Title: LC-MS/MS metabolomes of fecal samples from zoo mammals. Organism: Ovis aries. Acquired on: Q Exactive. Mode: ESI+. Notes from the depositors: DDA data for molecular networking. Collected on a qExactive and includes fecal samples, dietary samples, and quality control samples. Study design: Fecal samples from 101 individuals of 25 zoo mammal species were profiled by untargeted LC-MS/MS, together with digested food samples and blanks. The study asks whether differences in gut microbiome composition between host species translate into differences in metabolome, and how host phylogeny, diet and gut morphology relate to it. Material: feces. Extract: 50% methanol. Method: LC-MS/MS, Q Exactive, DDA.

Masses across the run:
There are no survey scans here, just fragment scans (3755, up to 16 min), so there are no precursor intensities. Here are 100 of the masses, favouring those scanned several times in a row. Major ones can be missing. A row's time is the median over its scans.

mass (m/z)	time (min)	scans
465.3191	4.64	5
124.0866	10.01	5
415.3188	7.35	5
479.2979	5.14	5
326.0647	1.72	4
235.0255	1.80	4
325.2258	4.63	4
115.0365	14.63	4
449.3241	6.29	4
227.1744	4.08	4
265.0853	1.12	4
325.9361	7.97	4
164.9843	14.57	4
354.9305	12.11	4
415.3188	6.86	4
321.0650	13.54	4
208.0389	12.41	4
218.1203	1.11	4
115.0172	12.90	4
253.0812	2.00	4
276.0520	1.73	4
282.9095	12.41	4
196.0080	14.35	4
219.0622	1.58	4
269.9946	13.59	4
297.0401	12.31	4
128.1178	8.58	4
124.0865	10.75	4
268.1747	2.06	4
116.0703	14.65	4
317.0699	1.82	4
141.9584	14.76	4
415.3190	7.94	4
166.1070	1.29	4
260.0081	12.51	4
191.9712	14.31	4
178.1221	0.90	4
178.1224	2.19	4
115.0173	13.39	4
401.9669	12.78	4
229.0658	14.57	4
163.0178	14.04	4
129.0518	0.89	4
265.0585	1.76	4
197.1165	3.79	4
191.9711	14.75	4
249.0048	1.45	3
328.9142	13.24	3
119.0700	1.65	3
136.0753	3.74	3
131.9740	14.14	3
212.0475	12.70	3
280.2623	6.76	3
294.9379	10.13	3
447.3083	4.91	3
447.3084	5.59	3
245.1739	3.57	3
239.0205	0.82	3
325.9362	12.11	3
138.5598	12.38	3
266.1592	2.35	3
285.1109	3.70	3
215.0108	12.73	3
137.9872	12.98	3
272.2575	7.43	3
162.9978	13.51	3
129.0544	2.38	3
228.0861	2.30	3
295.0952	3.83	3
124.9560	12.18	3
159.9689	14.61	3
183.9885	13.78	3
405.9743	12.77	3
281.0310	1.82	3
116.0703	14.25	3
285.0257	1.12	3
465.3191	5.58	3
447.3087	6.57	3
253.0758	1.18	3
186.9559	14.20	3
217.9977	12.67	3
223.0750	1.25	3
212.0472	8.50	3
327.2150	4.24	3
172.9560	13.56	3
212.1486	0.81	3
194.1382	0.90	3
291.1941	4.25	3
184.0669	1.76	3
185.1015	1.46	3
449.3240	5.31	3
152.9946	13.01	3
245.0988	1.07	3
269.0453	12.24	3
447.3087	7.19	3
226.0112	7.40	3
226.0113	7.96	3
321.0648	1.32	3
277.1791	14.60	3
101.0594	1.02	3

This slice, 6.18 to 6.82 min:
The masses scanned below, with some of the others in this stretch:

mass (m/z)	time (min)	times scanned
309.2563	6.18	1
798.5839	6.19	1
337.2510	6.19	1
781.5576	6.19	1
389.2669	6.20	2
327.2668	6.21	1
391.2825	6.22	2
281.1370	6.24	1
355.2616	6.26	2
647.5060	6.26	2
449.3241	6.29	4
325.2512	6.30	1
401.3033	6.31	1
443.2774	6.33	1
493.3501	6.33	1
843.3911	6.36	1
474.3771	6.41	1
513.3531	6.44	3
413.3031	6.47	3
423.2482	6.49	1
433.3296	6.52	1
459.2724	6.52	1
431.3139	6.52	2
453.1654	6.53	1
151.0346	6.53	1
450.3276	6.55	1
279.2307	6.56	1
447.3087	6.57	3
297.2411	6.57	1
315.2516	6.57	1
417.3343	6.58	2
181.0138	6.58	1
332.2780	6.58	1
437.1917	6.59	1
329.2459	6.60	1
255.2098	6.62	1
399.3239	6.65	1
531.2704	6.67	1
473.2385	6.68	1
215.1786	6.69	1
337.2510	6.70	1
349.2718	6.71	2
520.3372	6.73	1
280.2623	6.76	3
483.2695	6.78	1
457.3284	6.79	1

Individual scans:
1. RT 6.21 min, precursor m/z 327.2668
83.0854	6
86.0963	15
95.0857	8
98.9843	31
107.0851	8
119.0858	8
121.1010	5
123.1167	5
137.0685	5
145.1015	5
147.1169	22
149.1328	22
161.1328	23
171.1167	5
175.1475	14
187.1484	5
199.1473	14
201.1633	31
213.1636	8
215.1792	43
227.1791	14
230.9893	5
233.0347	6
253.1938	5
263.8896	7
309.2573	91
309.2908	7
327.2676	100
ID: Mass differences fit H2O to 309.2573. By mass alone: 171.1167 C13H15+, 161.1328 C12H17+, 149.1328 C11H17+, 147.1169 C11H15+, 145.1015 C11H13+, 123.1167 C9H15+, 121.1010 C9H13+, 119.0858 C9H11+, 107.0851 C8H11+, 95.0857 C7H11+, 86.0963 C5H12N+, 83.0854 C6H11+.

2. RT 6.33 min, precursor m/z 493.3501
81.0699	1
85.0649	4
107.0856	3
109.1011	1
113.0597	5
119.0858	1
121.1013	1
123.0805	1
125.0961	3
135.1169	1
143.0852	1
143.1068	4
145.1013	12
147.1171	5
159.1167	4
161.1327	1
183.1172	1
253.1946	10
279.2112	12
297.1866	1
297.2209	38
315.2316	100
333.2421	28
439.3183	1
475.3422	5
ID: C29H49O6+; most likely C29H48O6 as [M+H]+. No structure assigned.
Fragment ions: 475.3422 C29H47O5+ (H2O lost); 333.2421 C21H33O3+; 315.2316 C21H31O2+; 253.1946 C19H25+; 159.1167 C12H15+; 147.1171 C11H15+; 145.1013 C11H13+; 113.0597 C6H9O2+

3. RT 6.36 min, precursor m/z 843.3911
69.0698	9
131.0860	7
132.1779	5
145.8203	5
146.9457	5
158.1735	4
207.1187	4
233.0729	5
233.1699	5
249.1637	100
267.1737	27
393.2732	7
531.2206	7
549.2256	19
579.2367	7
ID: By mass alone: 131.0860 C10H11+, 69.0698 C5H9+.

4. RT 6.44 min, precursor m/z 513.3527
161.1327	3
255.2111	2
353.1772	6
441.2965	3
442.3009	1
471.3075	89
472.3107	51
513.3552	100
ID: Tentative composition C30H50NaO5+.
Fragment ions: 513.3552 C30H50NaO5+ precursor; 471.3075 C27H44NaO5+ (C3H6 lost)

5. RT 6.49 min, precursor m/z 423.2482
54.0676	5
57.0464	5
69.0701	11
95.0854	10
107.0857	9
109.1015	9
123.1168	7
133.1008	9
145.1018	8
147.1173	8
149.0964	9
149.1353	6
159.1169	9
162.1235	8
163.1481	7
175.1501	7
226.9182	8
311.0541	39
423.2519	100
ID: Tentative composition C25H36NaO4+. Another ion of the same compound would help confirm this.
Fragment ions: 423.2519 C25H36NaO4+ precursor; 163.1481 C12H19+; 159.1169 C12H15+; 149.0964 C10H13O+; 147.1173 C11H15+; 145.1018 C11H13+; 133.1008 C10H13+; 123.1168 C9H15+; 109.1015 C8H13+; 107.0857 C8H11+; 95.0854 C7H11+; 69.0701 C5H9+

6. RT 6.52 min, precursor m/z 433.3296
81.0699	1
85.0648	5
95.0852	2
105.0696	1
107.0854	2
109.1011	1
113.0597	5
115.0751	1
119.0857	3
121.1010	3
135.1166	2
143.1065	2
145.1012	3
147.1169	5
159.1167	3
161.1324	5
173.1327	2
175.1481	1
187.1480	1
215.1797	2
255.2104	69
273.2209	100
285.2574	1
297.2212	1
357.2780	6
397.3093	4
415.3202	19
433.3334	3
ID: Ion formula C27H45O4+; adduct and structure open.
Fragment ions: 433.3334 C27H45O4+ precursor; 415.3202 C27H43O3+ (H2O lost); 357.2780 C24H37O2+ (C3H8O2 lost); 273.2209 C19H29O+; 255.2104 C19H27+; 161.1324 C12H17+; 147.1169 C11H15+; 113.0597 C6H9O2+; 85.0648 C5H9O+

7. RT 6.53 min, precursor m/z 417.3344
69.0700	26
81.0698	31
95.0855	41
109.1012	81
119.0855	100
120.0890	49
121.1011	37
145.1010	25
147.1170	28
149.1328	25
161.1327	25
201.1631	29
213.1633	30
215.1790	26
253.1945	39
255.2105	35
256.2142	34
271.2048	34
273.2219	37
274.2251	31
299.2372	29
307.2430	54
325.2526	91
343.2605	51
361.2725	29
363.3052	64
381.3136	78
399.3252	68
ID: Ion formula C27H45O3+; adduct and structure open. Class: Steroids and steroid derivatives.
Fragment ions: 399.3252 C27H43O2+ (H2O lost); 381.3136 C27H41O+ (2 H2O lost); 363.3052 C27H39+ (3 H2O lost); 361.2725 C23H37O3+ (C4H8 lost); 299.2372 C21H31O+; 273.2219 C19H29O+; 271.2048 C19H27O+; 255.2105 C19H27+; 215.1790 C16H23+; 213.1633 C16H21+; 201.1631 C15H21+; 161.1327 C12H17+; 149.1328 C11H17+; 147.1170 C11H15+; 145.1010 C11H13+; 121.1011 C9H13+; 119.0855 C9H11+; 109.1012 C8H13+; 95.0855 C7H11+; 81.0698 C6H9+; 69.0700 C5H9+

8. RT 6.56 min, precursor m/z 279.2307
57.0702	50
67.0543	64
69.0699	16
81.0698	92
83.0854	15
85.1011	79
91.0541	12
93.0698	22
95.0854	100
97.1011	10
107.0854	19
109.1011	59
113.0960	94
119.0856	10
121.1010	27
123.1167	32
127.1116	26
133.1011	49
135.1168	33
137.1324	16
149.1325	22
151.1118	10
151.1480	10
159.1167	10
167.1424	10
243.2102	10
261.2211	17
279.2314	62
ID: Ion formula C18H31O2+; adduct and structure open. Class: Fatty Acyls.
Fragment ions: 279.2314 C18H31O2+ precursor; 261.2211 C18H29O+ (H2O lost); 243.2102 C18H27+ (2 H2O lost); 167.1424 C11H19O+; 151.1480 C11H19+; 151.1118 C10H15O+; 149.1325 C11H17+; 137.1324 C10H17+; 135.1168 C10H15+; 133.1011 C10H13+; 127.1116 C8H15O+; 123.1167 C9H15+; 121.1010 C9H13+; 119.0856 C9H11+; 113.0960 C7H13O+; 109.1011 C8H13+; 107.0854 C8H11+; 97.1011 C7H13+; 95.0854 C7H11+; 93.0698 C7H9+; 91.0541 C7H7+; 85.1011 C6H13+; 83.0854 C6H11+; 81.0698 C6H9+; 69.0699 C5H9+; 67.0543 C5H7+; 57.0702 C4H9+

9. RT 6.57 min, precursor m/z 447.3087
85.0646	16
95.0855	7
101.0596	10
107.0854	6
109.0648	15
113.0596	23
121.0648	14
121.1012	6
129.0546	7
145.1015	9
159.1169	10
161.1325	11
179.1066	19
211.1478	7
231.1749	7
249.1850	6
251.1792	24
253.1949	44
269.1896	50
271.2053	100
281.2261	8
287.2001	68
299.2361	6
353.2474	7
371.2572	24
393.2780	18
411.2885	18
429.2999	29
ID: Ion formula C27H43O5+; adduct and structure open.
Fragment ions: 429.2999 C27H41O4+ (H2O lost); 411.2885 C27H39O3+ (2 H2O lost); 393.2780 C27H37O2+ (3 H2O lost); 371.2572 C24H35O3+ (C3H8O2 lost); 353.2474 C24H33O2+; 299.2361 C21H31O+; 287.2001 C19H27O2+; 281.2261 C21H29+; 271.2053 C19H27O+; 269.1896 C19H25O+; 253.1949 C19H25+; 249.1850 C16H25O2+; 231.1749 C16H23O+; 211.1478 C16H19+; 179.1066 C11H15O2+; 161.1325 C12H17+; 159.1169 C12H15+; 145.1015 C11H13+; 129.0546 C6H9O3+; 121.1012 C9H13+; 121.0648 C8H9O+; 113.0596 C6H9O2+; 109.0648 C7H9O+; 107.0854 C8H11+; 101.0596 C5H9O2+; 95.0855 C7H11+; 85.0646 C5H9O+

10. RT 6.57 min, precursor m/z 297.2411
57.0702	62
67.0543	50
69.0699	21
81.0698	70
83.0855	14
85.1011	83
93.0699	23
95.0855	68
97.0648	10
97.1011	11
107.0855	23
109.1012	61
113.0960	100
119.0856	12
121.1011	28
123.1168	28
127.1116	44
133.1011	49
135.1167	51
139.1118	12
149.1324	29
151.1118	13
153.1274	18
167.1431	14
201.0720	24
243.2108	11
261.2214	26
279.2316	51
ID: Ion formula C18H33O3+; adduct and structure open.
Fragment ions: 279.2316 C18H31O2+ (H2O lost); 261.2214 C18H29O+ (2 H2O lost); 243.2108 C18H27+ (3 H2O lost); 167.1431 C11H19O+; 153.1274 C10H17O+; 151.1118 C10H15O+; 149.1324 C11H17+; 139.1118 C9H15O+; 135.1167 C10H15+; 133.1011 C10H13+; 127.1116 C8H15O+; 123.1168 C9H15+; 121.1011 C9H13+; 119.0856 C9H11+; 113.0960 C7H13O+; 109.1012 C8H13+; 107.0855 C8H11+; 97.1011 C7H13+; 97.0648 C6H9O+; 95.0855 C7H11+; 93.0699 C7H9+; 85.1011 C6H13+; 83.0855 C6H11+; 81.0698 C6H9+; 69.0699 C5H9+; 67.0543 C5H7+; 57.0702 C4H9+

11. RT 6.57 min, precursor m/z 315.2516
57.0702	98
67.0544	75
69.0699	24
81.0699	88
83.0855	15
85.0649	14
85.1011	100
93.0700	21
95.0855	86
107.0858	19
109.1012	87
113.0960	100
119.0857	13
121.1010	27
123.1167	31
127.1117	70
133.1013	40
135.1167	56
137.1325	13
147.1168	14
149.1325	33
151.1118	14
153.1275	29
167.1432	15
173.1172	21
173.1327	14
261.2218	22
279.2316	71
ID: Tentatively the lipid FA 18:1;O2 (C18H34O4, [M+H]+).
Fragment ions: 279.2316 C18H31O2+ (2 H2O lost); 261.2218 C18H29O+ (3 H2O lost); 173.1327 C13H17+; 173.1172 C9H17O3+; 167.1432 C11H19O+; 153.1275 C10H17O+; 151.1118 C10H15O+; 149.1325 C11H17+; 147.1168 C11H15+; 137.1325 C10H17+; 135.1167 C10H15+; 133.1013 C10H13+; 127.1117 C8H15O+; 123.1167 C9H15+; 121.1010 C9H13+; 119.0857 C9H11+; 113.0960 C7H13O+; 109.1012 C8H13+; 107.0858 C8H11+; 95.0855 C7H11+; 93.0700 C7H9+; 85.1011 C6H13+; 85.0649 C5H9O+; 83.0855 C6H11+; 81.0699 C6H9+; 69.0699 C5H9+; 67.0544 C5H7+; 57.0702 C4H9+

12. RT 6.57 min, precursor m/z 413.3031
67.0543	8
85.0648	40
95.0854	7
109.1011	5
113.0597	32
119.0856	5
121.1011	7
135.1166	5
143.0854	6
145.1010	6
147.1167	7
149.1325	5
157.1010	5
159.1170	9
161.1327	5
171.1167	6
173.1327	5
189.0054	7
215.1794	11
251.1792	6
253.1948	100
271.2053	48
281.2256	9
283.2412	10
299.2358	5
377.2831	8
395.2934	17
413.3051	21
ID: Ion formula C27H41O3+; adduct and structure open.
Fragment ions: 413.3051 C27H41O3+ precursor; 395.2934 C27H39O2+ (H2O lost); 377.2831 C27H37O+ (2 H2O lost); 299.2358 C21H31O+; 283.2412 C21H31+; 281.2256 C21H29+; 271.2053 C19H27O+; 253.1948 C19H25+; 251.1792 C19H23+; 215.1794 C16H23+; 173.1327 C13H17+; 171.1167 C13H15+; 161.1327 C12H17+; 159.1170 C12H15+; 157.1010 C12H13+; 149.1325 C11H17+; 147.1167 C11H15+; 145.1010 C11H13+; 143.0854 C11H11+; 135.1166 C10H15+; 121.1011 C9H13+; 119.0856 C9H11+; 113.0597 C6H9O2+; 109.1011 C8H13+; 95.0854 C7H11+; 85.0648 C5H9O+; 67.0543 C5H7+

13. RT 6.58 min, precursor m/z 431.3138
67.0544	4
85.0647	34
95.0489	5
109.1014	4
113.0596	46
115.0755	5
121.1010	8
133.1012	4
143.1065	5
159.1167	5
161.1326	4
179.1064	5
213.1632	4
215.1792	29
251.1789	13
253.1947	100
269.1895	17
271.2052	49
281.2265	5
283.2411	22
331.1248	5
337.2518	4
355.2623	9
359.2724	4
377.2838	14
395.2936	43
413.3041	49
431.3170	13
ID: Tentative composition C27H43O4+. Class: Steroids and steroid derivatives.
Fragment ions: 431.3170 C27H43O4+ precursor; 413.3041 C27H41O3+ (H2O lost); 395.2936 C27H39O2+ (2 H2O lost); 377.2838 C27H37O+ (3 H2O lost); 355.2623 C24H35O2+ (C3H8O2 lost); 337.2518 C24H33O+; 283.2411 C21H31+; 281.2265 C21H29+; 271.2052 C19H27O+; 269.1895 C19H25O+; 253.1947 C19H25+; 215.1792 C16H23+; 213.1632 C16H21+; 179.1064 C11H15O2+; 161.1326 C12H17+; 159.1167 C12H15+; 143.1065 C8H15O2+; 133.1012 C10H13+; 121.1010 C9H13+; 115.0755 C6H11O2+; 113.0596 C6H9O2+; 109.1014 C8H13+; 95.0489 C6H7O+; 85.0647 C5H9O+; 67.0544 C5H7+

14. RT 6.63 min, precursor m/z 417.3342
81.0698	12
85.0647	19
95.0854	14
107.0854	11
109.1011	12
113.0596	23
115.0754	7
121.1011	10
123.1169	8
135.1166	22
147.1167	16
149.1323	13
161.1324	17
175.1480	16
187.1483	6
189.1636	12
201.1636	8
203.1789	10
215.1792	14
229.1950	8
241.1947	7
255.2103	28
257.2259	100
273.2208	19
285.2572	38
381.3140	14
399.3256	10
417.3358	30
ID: Ion formula C27H45O3+; adduct and structure open.
Fragment ions: 417.3358 C27H45O3+ precursor; 399.3256 C27H43O2+ (H2O lost); 381.3140 C27H41O+ (2 H2O lost); 285.2572 C21H33+; 273.2208 C19H29O+; 257.2259 C19H29+; 255.2103 C19H27+; 241.1947 C18H25+; 229.1950 C17H25+; 215.1792 C16H23+; 203.1789 C15H23+; 201.1636 C15H21+; 189.1636 C14H21+; 187.1483 C14H19+; 175.1480 C13H19+; 161.1324 C12H17+; 149.1323 C11H17+; 147.1167 C11H15+; 135.1166 C10H15+; 123.1169 C9H15+; 121.1011 C9H13+; 115.0754 C6H11O2+; 113.0596 C6H9O2+; 109.1011 C8H13+; 107.0854 C8H11+; 95.0854 C7H11+; 85.0647 C5H9O+; 81.0698 C6H9+

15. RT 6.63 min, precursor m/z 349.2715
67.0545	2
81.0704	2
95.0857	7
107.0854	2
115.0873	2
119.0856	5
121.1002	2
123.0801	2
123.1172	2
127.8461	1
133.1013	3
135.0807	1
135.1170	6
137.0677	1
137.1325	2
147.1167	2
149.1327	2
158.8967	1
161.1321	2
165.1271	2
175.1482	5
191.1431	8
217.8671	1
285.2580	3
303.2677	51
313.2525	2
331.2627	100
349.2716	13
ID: Ion formula C22H37O3+; adduct and structure open.
Fragment ions: 349.2716 C22H37O3+ precursor; 331.2627 C22H35O2+ (H2O lost); 303.2677 C21H35O+ (CH2O2 lost); 191.1431 C13H19O+; 175.1482 C13H19+; 135.1170 C10H15+; 119.0856 C9H11+; 95.0857 C7H11+
Possible structures for C22H36O3 [M+H]+ (probability): 0.06 CC=Cc1oc(CCCCCCCCCCCCC(=O)O)c(C)c1C (in silico); 0.06 CCCC=Cc1oc(CCCCCCCCCCC(=O)O)c(C)c1C; 0.88 not listed

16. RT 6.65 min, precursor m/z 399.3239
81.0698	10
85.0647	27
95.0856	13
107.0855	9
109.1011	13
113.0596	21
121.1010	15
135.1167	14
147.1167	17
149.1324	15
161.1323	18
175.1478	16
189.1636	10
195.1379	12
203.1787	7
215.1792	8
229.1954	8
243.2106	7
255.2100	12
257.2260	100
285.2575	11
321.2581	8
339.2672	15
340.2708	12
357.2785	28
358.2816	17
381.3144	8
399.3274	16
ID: Ion formula C27H43O2+; adduct and structure open.
Fragment ions: 399.3274 C27H43O2+ precursor; 381.3144 C27H41O+ (H2O lost); 357.2785 C24H37O2+ (C3H6 lost); 339.2672 C24H35O+ (C3H8O lost); 321.2581 C24H33+; 285.2575 C21H33+; 257.2260 C19H29+; 255.2100 C19H27+; 243.2106 C18H27+; 229.1954 C17H25+; 215.1792 C16H23+; 203.1787 C15H23+; 195.1379 C12H19O2+; 189.1636 C14H21+; 175.1478 C13H19+; 161.1323 C12H17+; 149.1324 C11H17+; 147.1167 C11H15+; 135.1167 C10H15+; 121.1010 C9H13+; 113.0596 C6H9O2+; 109.1011 C8H13+; 107.0855 C8H11+; 95.0856 C7H11+; 85.0647 C5H9O+; 81.0698 C6H9+

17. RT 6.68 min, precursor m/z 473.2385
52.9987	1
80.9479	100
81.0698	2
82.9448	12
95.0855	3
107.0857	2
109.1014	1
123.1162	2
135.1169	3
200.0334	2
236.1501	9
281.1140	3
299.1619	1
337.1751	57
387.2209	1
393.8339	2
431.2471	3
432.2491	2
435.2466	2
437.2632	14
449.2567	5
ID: Tentative composition C24H33N4O6+. This spectrum alone may not be enough to confirm it. Some main peaks are unassigned, so the spectrum may be mixed.

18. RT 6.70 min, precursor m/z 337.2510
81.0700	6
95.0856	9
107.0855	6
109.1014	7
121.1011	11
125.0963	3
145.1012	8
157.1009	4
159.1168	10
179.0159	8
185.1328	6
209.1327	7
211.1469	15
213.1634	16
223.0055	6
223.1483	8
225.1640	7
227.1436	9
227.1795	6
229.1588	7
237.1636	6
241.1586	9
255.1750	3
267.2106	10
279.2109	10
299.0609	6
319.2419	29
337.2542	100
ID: Ion formula C24H33O+; adduct and structure open.
Fragment ions: 337.2542 C24H33O+ precursor; 319.2419 C24H31+ (H2O lost); 279.2109 C21H27+ (C3H6O lost); 267.2106 C20H27+ (C4H6O lost); 255.1750 C18H23O+ (C6H10 lost); 241.1586 C17H21O+ (C7H12 lost); 237.1636 C18H21+; 229.1588 C16H21O+; 227.1795 C17H23+; 227.1436 C16H19O+; 225.1640 C17H21+; 223.1483 C17H19+; 213.1634 C16H21+; 209.1327 C16H17+; 185.1328 C14H17+; 159.1168 C12H15+; 157.1009 C12H13+; 145.1012 C11H13+; 125.0963 C8H13O+; 121.1011 C9H13+; 109.1014 C8H13+; 107.0855 C8H11+; 95.0856 C7H11+; 81.0700 C6H9+

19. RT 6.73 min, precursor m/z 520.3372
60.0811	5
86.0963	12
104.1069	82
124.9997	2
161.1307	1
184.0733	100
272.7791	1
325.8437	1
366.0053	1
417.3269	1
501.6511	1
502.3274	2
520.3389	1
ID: lysophosphatidylcholine; LPC 18:2; C26H50NO7P; [M+H]+. The chain is known only by its carbons and double bonds.
Fragment ions: 520.3389 C26H51NO7P+ precursor; 184.0733 C5H15NO4P+; 104.1069 C5H14NO+; 86.0963 C5H12N+; 60.0811 C3H10N+

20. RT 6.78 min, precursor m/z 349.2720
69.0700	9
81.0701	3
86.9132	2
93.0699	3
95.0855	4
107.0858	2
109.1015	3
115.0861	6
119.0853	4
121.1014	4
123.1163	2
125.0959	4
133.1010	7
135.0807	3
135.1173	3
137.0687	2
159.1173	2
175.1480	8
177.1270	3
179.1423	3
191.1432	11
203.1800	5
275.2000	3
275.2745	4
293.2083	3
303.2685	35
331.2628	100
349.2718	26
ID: Ion formula C22H37O3+; adduct and structure open.
Fragment ions: 349.2718 C22H37O3+ precursor; 331.2628 C22H35O2+ (H2O lost); 303.2685 C21H35O+ (CH2O2 lost); 203.1800 C15H23+; 191.1432 C13H19O+; 175.1480 C13H19+; 133.1010 C10H13+; 121.1014 C9H13+; 119.0853 C9H11+; 95.0855 C7H11+; 69.0700 C5H9+

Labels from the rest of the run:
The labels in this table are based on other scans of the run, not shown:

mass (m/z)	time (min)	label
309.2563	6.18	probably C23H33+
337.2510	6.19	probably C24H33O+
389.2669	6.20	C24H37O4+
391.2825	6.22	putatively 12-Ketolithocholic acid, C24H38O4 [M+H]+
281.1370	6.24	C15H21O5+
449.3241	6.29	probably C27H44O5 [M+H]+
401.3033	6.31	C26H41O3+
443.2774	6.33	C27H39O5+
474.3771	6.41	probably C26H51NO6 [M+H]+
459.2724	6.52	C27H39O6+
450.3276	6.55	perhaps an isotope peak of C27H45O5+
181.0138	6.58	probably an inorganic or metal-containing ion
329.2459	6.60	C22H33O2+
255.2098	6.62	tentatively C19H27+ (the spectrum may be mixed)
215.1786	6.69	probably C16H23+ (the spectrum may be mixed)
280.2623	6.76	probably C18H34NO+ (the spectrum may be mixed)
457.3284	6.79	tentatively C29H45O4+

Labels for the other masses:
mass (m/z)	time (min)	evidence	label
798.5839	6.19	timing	probably [2M+NH4]+ of the molecule that gives 391.2825 (putatively 12-Ketolithocholic acid)
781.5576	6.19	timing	probably [2M+H]+ of the molecule that gives 391.2825 (putatively 12-Ketolithocholic acid)
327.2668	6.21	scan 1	unassigned
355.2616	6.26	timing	probably [M+H-2H2O]+ of the molecule that gives 391.2825 (putatively 12-Ketolithocholic acid)
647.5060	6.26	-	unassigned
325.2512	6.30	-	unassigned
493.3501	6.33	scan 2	probably C29H48O6 [M+H]+
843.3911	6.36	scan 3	unassigned
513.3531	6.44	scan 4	tentatively C30H50NaO5+
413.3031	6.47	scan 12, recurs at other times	C27H41O3+ (perhaps background, or a peak's tail)
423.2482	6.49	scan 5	tentatively C25H36NaO4+
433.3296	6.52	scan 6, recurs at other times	C27H45O4+ (perhaps background, or a peak's tail)
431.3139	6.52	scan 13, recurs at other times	tentatively C27H43O4+ (perhaps background, or a peak's tail)
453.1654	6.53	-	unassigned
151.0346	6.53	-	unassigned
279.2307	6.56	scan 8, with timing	probably [M+H-2H2O]+ of the molecule that gives 315.2516 (tentatively FA 18:1;O2)
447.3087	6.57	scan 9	C27H43O5+
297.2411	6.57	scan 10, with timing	probably [M+H-H2O]+ of the molecule that gives 315.2516 (tentatively FA 18:1;O2)
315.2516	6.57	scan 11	tentatively FA 18:1;O2, C18H34O4 [M+H]+
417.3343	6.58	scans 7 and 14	C27H45O3+
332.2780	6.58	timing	probably [M+NH4]+ of the molecule that gives 315.2516 (tentatively FA 18:1;O2)
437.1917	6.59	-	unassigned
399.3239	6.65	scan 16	C27H43O2+
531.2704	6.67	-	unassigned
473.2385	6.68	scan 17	tentatively C24H33N4O6+ (the spectrum may be mixed)
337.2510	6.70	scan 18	C24H33O+
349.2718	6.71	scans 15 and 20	C22H37O3+
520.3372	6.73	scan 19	LPC 18:2, C26H50NO7P [M+H]+
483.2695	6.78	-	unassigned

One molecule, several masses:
- At 6.22 min, 4 masses probably come from one molecule, putatively 12-Ketolithocholic acid (C24H38O4): 391.2825 [M+H]+, 355.2616 [M+H-2H2O]+, 781.5576 [2M+H]+ and 798.5839 [2M+NH4]+.
- At 6.57 min, 4 masses probably come from one molecule, tentatively FA 18:1;O2 (C18H34O4): 315.2516 [M+H]+, 332.2780 [M+NH4]+, 297.2411 [M+H-H2O]+ and 279.2307 [M+H-2H2O]+.